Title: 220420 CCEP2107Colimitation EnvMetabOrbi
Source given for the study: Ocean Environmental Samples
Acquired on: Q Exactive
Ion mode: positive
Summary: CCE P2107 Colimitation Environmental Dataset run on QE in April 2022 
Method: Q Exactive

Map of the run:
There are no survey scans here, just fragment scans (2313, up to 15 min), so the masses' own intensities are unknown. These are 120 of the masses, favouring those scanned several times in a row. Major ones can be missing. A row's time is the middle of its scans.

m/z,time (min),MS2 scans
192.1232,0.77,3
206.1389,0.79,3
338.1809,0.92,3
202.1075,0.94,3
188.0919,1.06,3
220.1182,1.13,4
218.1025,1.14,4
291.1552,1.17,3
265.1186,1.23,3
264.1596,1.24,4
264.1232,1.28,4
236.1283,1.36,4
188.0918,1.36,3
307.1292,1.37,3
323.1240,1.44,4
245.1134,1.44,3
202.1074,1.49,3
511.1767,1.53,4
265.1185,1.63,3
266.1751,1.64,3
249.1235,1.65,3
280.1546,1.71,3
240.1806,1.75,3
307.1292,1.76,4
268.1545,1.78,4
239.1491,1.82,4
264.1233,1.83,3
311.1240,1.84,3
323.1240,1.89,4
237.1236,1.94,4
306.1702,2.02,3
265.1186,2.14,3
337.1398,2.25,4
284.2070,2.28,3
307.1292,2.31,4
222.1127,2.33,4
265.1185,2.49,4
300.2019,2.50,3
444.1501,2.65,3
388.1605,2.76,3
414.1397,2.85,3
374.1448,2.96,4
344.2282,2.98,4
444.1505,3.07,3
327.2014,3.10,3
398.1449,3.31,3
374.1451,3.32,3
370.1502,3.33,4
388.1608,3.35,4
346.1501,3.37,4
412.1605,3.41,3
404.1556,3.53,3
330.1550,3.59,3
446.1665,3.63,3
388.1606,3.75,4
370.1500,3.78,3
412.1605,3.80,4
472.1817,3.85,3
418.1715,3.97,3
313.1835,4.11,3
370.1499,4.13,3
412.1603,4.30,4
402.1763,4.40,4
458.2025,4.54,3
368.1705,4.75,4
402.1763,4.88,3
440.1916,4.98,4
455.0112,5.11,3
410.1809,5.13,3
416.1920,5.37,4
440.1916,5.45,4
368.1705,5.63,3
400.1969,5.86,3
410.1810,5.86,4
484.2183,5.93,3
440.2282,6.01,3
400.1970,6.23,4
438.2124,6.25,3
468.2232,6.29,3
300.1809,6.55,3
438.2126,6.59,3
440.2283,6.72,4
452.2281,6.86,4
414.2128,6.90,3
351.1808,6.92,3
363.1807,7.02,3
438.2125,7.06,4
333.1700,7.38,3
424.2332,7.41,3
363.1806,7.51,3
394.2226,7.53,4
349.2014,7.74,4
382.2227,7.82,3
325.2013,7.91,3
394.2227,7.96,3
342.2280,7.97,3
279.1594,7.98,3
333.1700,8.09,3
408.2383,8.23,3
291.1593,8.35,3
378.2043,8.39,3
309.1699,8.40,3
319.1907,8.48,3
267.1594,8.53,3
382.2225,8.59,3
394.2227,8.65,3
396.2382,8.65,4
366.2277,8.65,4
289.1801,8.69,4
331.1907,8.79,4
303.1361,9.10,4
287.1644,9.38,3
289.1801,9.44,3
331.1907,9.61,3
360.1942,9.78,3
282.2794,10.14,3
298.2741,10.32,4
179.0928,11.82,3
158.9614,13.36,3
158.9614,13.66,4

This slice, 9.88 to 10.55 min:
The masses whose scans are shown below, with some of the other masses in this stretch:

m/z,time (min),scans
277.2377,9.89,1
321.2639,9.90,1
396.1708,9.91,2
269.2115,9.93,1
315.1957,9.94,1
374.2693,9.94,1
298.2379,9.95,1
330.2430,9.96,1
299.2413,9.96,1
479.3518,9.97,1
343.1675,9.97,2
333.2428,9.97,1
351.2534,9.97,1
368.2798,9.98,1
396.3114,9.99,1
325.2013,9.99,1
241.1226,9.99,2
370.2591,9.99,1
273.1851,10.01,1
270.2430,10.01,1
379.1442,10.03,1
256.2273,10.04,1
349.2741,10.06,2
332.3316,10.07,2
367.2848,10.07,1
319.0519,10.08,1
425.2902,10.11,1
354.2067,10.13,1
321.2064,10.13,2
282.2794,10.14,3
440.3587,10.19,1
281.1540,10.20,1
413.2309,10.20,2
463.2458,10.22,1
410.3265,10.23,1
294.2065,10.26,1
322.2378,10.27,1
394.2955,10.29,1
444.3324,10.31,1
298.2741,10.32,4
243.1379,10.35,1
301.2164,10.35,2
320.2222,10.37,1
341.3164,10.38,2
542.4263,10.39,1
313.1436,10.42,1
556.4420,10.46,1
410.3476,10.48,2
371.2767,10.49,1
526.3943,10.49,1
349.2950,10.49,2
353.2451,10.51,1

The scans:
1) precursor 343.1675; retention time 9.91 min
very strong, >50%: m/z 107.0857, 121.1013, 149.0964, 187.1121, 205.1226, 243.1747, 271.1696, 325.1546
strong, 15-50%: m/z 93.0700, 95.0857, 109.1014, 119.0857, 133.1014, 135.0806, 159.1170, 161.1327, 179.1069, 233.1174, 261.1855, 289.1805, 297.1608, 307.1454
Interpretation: Best ion formula, uncertain: C18H28ClO4+. This ion alone may not settle the call.
Peaks: m/z 307.1454 C18H24ClO2+ (loss of 2 H2O); m/z 289.1805 C18H25O3+; m/z 271.1696 C18H23O2+; m/z 261.1855 C17H25O2+ (loss of CH3ClO2); m/z 243.1747 C17H23O+; m/z 205.1226 C13H17O2+; m/z 187.1121 C13H15O+; m/z 179.1069 C11H15O2+; m/z 161.1327 C12H17+; m/z 159.1170 C12H15+; m/z 149.0964 C10H13O+; m/z 119.0857 C9H11+; m/z 109.1014 C8H13+; m/z 107.0857 C8H11+; m/z 95.0857 C7H11+; m/z 93.0700 C7H9+

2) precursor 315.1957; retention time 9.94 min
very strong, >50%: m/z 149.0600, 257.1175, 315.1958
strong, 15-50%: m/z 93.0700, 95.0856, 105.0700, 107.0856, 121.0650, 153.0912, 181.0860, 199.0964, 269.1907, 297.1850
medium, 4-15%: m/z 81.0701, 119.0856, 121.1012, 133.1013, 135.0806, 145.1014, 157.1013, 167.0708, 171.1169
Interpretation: Composition C20H27O3+; not identified further.
Peaks: m/z 315.1958 C20H27O3+ (precursor); m/z 297.1850 C20H25O2+ (loss of H2O); m/z 269.1907 C19H25O+ (loss of CH2O2); m/z 257.1175 C16H17O3+ (loss of C4H10); m/z 181.0860 C10H13O3+; m/z 171.1169 C13H15+; m/z 167.0708 C9H11O3+; m/z 157.1013 C12H13+; m/z 153.0912 C9H13O2+; m/z 149.0600 C9H9O2+; m/z 121.0650 C8H9O+; m/z 119.0856 C9H11+; m/z 107.0856 C8H11+; m/z 105.0700 C8H9+; m/z 95.0856 C7H11+; m/z 93.0700 C7H9+; m/z 81.0701 C6H9+

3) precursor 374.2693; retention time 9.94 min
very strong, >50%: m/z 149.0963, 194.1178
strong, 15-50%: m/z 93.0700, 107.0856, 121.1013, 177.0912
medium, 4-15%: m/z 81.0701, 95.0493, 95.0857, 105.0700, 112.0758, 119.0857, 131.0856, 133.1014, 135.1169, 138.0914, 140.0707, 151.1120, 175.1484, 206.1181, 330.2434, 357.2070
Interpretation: Composition C23H36NO3+; not identified further.
Peaks: m/z 330.2434 C21H32NO2+ (loss of C2H4O); m/z 206.1181 C12H16NO2+; m/z 194.1178 C11H16NO2+; m/z 177.0912 C11H13O2+; m/z 175.1484 C13H19+; m/z 151.1120 C10H15O+; m/z 149.0963 C10H13O+; m/z 140.0707 C7H10NO2+; m/z 138.0914 C8H12NO+; m/z 135.1169 C10H15+; m/z 131.0856 C10H11+; m/z 119.0857 C9H11+; m/z 112.0758 C6H10NO+; m/z 107.0856 C8H11+; m/z 105.0700 C8H9+; m/z 95.0857 C7H11+; m/z 95.0493 C6H7O+; m/z 93.0700 C7H9+; m/z 81.0701 C6H9+

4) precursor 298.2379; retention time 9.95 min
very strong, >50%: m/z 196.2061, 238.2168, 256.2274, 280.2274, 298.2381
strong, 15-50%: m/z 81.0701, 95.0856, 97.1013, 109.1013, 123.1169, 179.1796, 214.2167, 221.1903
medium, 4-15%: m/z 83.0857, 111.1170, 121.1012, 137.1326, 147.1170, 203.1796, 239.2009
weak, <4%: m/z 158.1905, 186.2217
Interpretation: Composition C17H32NO3+; not identified further.
Peaks: m/z 298.2381 C17H32NO3+ (precursor); m/z 280.2274 C17H30NO2+ (loss of H2O); m/z 256.2274 C15H30NO2+ (loss of C2H2O); m/z 239.2009 C15H27O2+ (loss of C2H5NO); m/z 238.2168 C15H28NO+ (loss of C2H4O2); m/z 221.1903 C15H25O+ (loss of C2H7NO2); m/z 214.2167 C13H28NO+ (loss of C4H4O2); m/z 203.1796 C15H23+; m/z 196.2061 C13H26N+; m/z 179.1796 C13H23+; m/z 147.1170 C11H15+; m/z 137.1326 C10H17+; m/z 123.1169 C9H15+; m/z 111.1170 C8H15+; m/z 109.1013 C8H13+; m/z 97.1013 C7H13+; m/z 95.0856 C7H11+; m/z 83.0857 C6H11+; m/z 81.0701 C6H9+

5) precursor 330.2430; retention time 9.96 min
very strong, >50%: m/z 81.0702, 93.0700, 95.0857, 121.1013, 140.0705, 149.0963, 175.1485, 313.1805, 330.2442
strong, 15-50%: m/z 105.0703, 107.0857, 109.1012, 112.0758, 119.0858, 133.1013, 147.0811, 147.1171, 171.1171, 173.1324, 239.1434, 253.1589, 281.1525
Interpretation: Composition C21H32NO2+; not identified further.
Peaks: m/z 330.2442 C21H32NO2+ (precursor); m/z 253.1589 C18H21O+; m/z 175.1485 C13H19+; m/z 173.1324 C13H17+; m/z 171.1171 C13H15+; m/z 149.0963 C10H13O+; m/z 147.1171 C11H15+; m/z 147.0811 C10H11O+; m/z 140.0705 C7H10NO2+; m/z 119.0858 C9H11+; m/z 112.0758 C6H10NO+; m/z 109.1012 C8H13+; m/z 107.0857 C8H11+; m/z 105.0703 C8H9+; m/z 95.0857 C7H11+; m/z 93.0700 C7H9+; m/z 81.0702 C6H9+

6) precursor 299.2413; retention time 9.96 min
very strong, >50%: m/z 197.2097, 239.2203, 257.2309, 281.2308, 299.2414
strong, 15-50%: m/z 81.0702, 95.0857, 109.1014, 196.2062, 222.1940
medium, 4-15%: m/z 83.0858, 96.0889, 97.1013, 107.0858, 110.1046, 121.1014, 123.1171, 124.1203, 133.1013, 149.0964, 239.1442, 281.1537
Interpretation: Composition C17H32NO3+; not identified further. What was isolated is the M+1 isotope of that ion.

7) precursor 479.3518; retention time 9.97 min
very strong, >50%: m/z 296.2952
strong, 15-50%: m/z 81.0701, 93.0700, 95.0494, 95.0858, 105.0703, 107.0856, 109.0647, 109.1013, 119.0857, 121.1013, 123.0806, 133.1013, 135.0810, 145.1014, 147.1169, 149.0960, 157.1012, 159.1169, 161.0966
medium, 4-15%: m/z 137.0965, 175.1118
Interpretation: Tentative formulas, best first: C24H51N2O5S+ 0.14. Small ions: 159.1169 C12H15+, 157.1012 C12H13+, 149.0960 C10H13O+, 147.1169 C11H15+, 137.0965 C9H13O+, 123.0806 C8H11O+, 119.0857 C9H11+, 109.1013 C8H13+, 109.0647 C7H9O+, 107.0856 C8H11+, 105.0703 C8H9+, 95.0858 C7H11+, 95.0494 C6H7O+, 93.0700 C7H9+, 81.0701 C6H9+.

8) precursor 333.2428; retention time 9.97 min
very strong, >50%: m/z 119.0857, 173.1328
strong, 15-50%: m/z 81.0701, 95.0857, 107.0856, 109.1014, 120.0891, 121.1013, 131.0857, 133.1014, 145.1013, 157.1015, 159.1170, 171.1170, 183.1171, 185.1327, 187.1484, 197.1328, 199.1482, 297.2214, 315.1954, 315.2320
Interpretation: Composition C21H33O3+; not identified further.
Peaks: m/z 315.2320 C21H31O2+ (loss of H2O); m/z 297.2214 C21H29O+ (loss of 2 H2O); m/z 199.1482 C15H19+; m/z 187.1484 C14H19+; m/z 185.1327 C14H17+; m/z 183.1171 C14H15+; m/z 173.1328 C13H17+; m/z 171.1170 C13H15+; m/z 159.1170 C12H15+; m/z 157.1015 C12H13+; m/z 131.0857 C10H11+; m/z 119.0857 C9H11+; m/z 109.1014 C8H13+; m/z 107.0856 C8H11+; m/z 95.0857 C7H11+; m/z 81.0701 C6H9+

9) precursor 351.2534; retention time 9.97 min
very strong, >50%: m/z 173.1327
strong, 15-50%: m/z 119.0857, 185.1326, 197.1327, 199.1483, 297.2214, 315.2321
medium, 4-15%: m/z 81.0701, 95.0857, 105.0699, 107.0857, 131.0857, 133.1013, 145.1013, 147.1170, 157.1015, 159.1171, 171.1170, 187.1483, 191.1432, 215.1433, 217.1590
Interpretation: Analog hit: Prostaglandin A1 | CCCCCC(O)C=CC1C=CC(=O)C1CCCCCCC(=O)O | [M+H]+ | delta +14.0157 | +CH2. (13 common, 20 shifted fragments) So [M+H]+ of C21H34O4. The formula is firmer than the structure.
Peaks: m/z 315.2321 C21H31O2+ (loss of 2 H2O); m/z 297.2214 C21H29O+ (loss of 3 H2O); m/z 217.1590 C15H21O+; m/z 191.1432 C13H19O+; m/z 187.1483 C14H19+; m/z 185.1326 C14H17+; m/z 173.1327 C13H17+; m/z 171.1170 C13H15+; m/z 159.1171 C12H15+; m/z 157.1015 C12H13+; m/z 131.0857 C10H11+; m/z 119.0857 C9H11+; m/z 107.0857 C8H11+; m/z 105.0699 C8H9+; m/z 95.0857 C7H11+; m/z 81.0701 C6H9+

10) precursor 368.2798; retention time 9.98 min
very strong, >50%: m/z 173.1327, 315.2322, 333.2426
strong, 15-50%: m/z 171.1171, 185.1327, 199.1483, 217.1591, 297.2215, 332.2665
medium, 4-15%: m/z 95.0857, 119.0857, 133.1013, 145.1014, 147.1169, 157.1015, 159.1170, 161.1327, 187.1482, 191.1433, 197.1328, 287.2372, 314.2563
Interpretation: Elutes with scan 9, and together they fit one molecule, C21H34O4, as [M+H]+ there and [M+NH4]+ here. That would make the ion C21H38NO4+.
Peaks: m/z 333.2426 C21H33O3+ (loss of H2O + NH3); m/z 315.2322 C21H31O2+ (loss of 2 H2O + NH3); m/z 297.2215 C21H29O+; m/z 287.2372 C20H31O+; m/z 199.1483 C15H19+; m/z 197.1328 C15H17+; m/z 191.1433 C13H19O+; m/z 187.1482 C14H19+; m/z 185.1327 C14H17+; m/z 173.1327 C13H17+; m/z 171.1171 C13H15+; m/z 161.1327 C12H17+; m/z 159.1170 C12H15+; m/z 157.1015 C12H13+; m/z 147.1169 C11H15+; m/z 119.0857 C9H11+; m/z 95.0857 C7H11+

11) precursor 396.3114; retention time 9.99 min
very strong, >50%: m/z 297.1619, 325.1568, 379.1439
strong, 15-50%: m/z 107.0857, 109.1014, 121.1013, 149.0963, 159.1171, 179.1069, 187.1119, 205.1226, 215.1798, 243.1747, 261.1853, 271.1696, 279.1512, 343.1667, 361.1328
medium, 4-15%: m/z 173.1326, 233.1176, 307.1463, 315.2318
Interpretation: Likely formula C23H38O4 ([M+NH4]+, ion C23H42NO4+). Much of the strong signal is not assigned to this ion.

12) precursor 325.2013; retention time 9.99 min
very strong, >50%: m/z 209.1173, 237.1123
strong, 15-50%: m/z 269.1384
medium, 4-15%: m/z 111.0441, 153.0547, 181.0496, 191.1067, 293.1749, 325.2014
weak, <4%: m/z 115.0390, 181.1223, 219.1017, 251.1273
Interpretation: Best ion formula, uncertain: C18H29O5+.
Peaks: m/z 325.2014 C18H29O5+ (precursor); m/z 293.1749 C17H25O4+ (loss of CH4O); m/z 269.1384 C14H21O5+ (loss of C4H8); m/z 237.1123 C13H17O4+ (loss of C5H12O); m/z 209.1173 C12H17O3+; m/z 191.1067 C12H15O2+; m/z 181.0496 C9H9O4+; m/z 153.0547 C8H9O3+; m/z 111.0441 C6H7O2+

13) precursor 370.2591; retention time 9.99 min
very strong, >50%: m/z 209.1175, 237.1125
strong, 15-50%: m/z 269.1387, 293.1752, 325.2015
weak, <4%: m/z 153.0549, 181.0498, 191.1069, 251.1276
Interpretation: Best ion formula, uncertain: C20H36NO5+.
Peaks: m/z 325.2015 C18H29O5+ (loss of C2H7N); m/z 293.1752 C17H25O4+; m/z 269.1387 C14H21O5+; m/z 209.1175 C12H17O3+

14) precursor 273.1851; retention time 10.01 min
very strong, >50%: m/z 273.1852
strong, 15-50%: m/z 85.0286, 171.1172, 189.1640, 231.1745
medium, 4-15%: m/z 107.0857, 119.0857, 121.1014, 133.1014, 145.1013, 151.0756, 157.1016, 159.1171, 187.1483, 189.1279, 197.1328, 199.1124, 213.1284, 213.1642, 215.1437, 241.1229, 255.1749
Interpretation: Composition C18H25O2+; not identified further.
Peaks: m/z 273.1852 C18H25O2+ (precursor); m/z 255.1749 C18H23O+ (loss of H2O); m/z 231.1745 C16H23O+ (loss of C2H2O); m/z 215.1437 C15H19O+ (loss of C3H6O); m/z 213.1642 C16H21+ (loss of C2H4O2); m/z 213.1284 C15H17O+ (loss of C3H8O); m/z 199.1124 C14H15O+ (loss of C4H10O); m/z 197.1328 C15H17+ (loss of C3H8O2); m/z 189.1640 C14H21+ (loss of C4H4O2); m/z 189.1279 C13H17O+ (loss of C5H8O); m/z 187.1483 C14H19+ (loss of C4H6O2); m/z 171.1172 C13H15+; m/z 159.1171 C12H15+; m/z 157.1016 C12H13+; m/z 151.0756 C9H11O2+; m/z 119.0857 C9H11+; m/z 107.0857 C8H11+; m/z 85.0286 C4H5O2+

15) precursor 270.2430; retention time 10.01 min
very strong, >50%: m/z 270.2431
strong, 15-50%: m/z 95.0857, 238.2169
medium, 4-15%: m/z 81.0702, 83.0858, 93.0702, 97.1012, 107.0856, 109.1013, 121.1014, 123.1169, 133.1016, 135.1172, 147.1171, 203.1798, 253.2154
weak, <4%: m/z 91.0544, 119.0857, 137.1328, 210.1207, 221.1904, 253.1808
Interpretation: Likely formula C16H31NO2 ([M+H]+, ion C16H32NO2+).
Peaks: m/z 270.2431 C16H32NO2+ (precursor); m/z 238.2169 C15H28NO+ (loss of CH4O); m/z 221.1904 C15H25O+; m/z 203.1798 C15H23+; m/z 147.1171 C11H15+; m/z 137.1328 C10H17+; m/z 135.1172 C10H15+; m/z 123.1169 C9H15+; m/z 119.0857 C9H11+; m/z 109.1013 C8H13+; m/z 107.0856 C8H11+; m/z 97.1012 C7H13+; m/z 95.0857 C7H11+; m/z 93.0702 C7H9+; m/z 91.0544 C7H7+; m/z 83.0858 C6H11+; m/z 81.0702 C6H9+
Possible structures for C16H31NO2 [M+H]+ (probability): COC(=O)CCCCCCCC=CCCCCCN (in silico) (11%); other (89%)

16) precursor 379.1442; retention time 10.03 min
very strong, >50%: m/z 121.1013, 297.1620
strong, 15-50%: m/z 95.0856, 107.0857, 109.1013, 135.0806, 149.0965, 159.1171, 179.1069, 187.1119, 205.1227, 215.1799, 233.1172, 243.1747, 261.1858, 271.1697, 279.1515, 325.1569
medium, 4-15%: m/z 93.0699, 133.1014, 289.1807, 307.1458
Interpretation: Best ion formula, uncertain: C18H29Cl2O4+.
Peaks: m/z 325.1569 C18H26ClO3+; m/z 307.1458 C18H24ClO2+; m/z 297.1620 C17H26ClO2+ (loss of CH3ClO2); m/z 279.1515 C17H24ClO+; m/z 261.1858 C17H25O2+; m/z 243.1747 C17H23O+; m/z 215.1799 C16H23+; m/z 205.1227 C13H17O2+; m/z 187.1119 C13H15O+; m/z 179.1069 C11H15O2+; m/z 159.1171 C12H15+; m/z 149.0965 C10H13O+; m/z 109.1013 C8H13+; m/z 107.0857 C8H11+; m/z 95.0856 C7H11+; m/z 93.0699 C7H9+

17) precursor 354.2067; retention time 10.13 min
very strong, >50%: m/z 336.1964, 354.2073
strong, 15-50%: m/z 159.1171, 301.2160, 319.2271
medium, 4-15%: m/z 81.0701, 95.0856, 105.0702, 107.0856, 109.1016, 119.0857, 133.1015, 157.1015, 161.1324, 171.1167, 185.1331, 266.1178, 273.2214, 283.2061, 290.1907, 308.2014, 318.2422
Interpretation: Composition C22H28NO3+; not identified further. This scan alone may not settle the call.
Peaks: m/z 354.2073 C22H28NO3+ (precursor); m/z 336.1964 C22H26NO2+ (loss of H2O); m/z 308.2014 C21H26NO+ (loss of CH2O2); m/z 290.1907 C21H24N+ (loss of CH2O2 + H2O); m/z 283.2061 C20H27O+ (loss of C2HNO2); m/z 266.1178 C17H16NO2+ (loss of C5H12O); m/z 185.1331 C14H17+; m/z 171.1167 C13H15+; m/z 161.1324 C12H17+; m/z 159.1171 C12H15+; m/z 157.1015 C12H13+; m/z 119.0857 C9H11+; m/z 109.1016 C8H13+; m/z 107.0856 C8H11+; m/z 105.0702 C8H9+; m/z 95.0856 C7H11+; m/z 81.0701 C6H9+

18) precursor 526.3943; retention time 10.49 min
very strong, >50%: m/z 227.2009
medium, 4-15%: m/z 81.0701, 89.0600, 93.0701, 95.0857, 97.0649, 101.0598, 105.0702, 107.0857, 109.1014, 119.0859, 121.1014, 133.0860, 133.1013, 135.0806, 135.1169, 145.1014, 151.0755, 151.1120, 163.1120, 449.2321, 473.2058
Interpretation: Best ion formula, uncertain: C26H56NO9+. This scan alone may not settle the call.
Peaks: m/z 227.2009 C14H27O2+; m/z 163.1120 C11H15O+; m/z 151.1120 C10H15O+; m/z 151.0755 C9H11O2+; m/z 135.1169 C10H15+; m/z 119.0859 C9H11+; m/z 109.1014 C8H13+; m/z 107.0857 C8H11+; m/z 105.0702 C8H9+; m/z 101.0598 C5H9O2+; m/z 97.0649 C6H9O+; m/z 95.0857 C7H11+; m/z 93.0701 C7H9+; m/z 89.0600 C4H9O2+; m/z 81.0701 C6H9+

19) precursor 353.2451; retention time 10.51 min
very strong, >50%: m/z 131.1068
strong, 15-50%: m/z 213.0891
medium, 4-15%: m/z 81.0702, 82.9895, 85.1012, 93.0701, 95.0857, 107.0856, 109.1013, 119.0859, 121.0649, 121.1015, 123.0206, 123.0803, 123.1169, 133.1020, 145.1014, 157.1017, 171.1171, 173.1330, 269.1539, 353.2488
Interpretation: Tentative formulas, best first: C17H38O5P+ 0.09. Small ions: 173.1330 C13H17+, 171.1171 C13H15+, 157.1017 C12H13+, 131.1068 C7H15O2+, 123.1169 C9H15+, 123.0803 C8H11O+, 121.0649 C8H9O+, 119.0859 C9H11+, 109.1013 C8H13+, 107.0856 C8H11+, 95.0857 C7H11+, 93.0701 C7H9+, 85.1012 C6H13+, 81.0702 C6H9+.

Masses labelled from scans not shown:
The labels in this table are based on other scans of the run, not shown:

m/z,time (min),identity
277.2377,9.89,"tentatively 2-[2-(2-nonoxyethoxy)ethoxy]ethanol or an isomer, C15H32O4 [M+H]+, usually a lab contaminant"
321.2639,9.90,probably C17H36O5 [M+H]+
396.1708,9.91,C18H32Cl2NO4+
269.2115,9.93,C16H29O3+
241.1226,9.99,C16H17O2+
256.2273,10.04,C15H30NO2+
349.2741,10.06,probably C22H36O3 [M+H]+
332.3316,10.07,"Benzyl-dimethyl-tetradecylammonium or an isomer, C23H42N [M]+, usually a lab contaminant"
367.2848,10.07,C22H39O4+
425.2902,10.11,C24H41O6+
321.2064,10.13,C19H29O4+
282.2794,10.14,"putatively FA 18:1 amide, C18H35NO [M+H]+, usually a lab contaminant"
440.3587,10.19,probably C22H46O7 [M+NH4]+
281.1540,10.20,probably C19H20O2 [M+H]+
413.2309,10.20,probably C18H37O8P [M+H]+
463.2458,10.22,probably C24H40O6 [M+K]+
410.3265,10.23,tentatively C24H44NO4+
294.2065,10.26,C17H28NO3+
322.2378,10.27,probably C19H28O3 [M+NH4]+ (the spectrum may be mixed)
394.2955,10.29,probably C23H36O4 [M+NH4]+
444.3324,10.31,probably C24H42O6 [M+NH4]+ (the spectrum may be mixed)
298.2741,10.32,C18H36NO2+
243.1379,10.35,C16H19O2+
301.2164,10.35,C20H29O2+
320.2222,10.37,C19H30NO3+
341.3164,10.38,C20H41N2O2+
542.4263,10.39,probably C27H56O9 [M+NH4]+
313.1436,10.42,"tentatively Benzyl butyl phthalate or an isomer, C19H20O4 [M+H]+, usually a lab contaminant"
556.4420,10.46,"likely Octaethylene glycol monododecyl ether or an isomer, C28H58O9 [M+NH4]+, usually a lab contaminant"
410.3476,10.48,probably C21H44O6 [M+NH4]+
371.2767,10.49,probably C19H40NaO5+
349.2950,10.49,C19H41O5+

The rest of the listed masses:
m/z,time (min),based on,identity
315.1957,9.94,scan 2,C20H27O3+
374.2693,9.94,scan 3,C23H36NO3+
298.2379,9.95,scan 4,C17H32NO3+
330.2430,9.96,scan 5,C21H32NO2+
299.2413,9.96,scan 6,perhaps an isotope peak of C17H32NO3+
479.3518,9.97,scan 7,unknown
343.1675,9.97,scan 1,tentatively C18H28ClO4+
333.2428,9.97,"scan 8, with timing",probably [M+H-H2O]+ of the molecule that gives 351.2534 (C21H34O4)
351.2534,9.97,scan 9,probably C21H34O4 [M+H]+
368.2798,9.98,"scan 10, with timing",probably [M+NH4]+ of the molecule that gives 351.2534 (C21H34O4)
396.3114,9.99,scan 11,probably C23H38O4 [M+NH4]+ (the spectrum may be mixed)
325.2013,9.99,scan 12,tentatively C18H29O5+
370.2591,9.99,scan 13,tentatively C20H36NO5+
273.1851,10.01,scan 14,C18H25O2+
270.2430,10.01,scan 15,probably C16H31NO2 [M+H]+
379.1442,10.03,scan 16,tentatively C18H29Cl2O4+
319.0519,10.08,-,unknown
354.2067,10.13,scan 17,probably C22H28NO3+
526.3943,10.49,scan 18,tentatively C26H56NO9+
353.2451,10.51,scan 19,unknown

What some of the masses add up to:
- At 9.97 min, 3 masses probably come from one molecule, C21H34O4: 351.2534 [M+H]+, 368.2798 [M+NH4]+ and 333.2428 [M+H-H2O]+.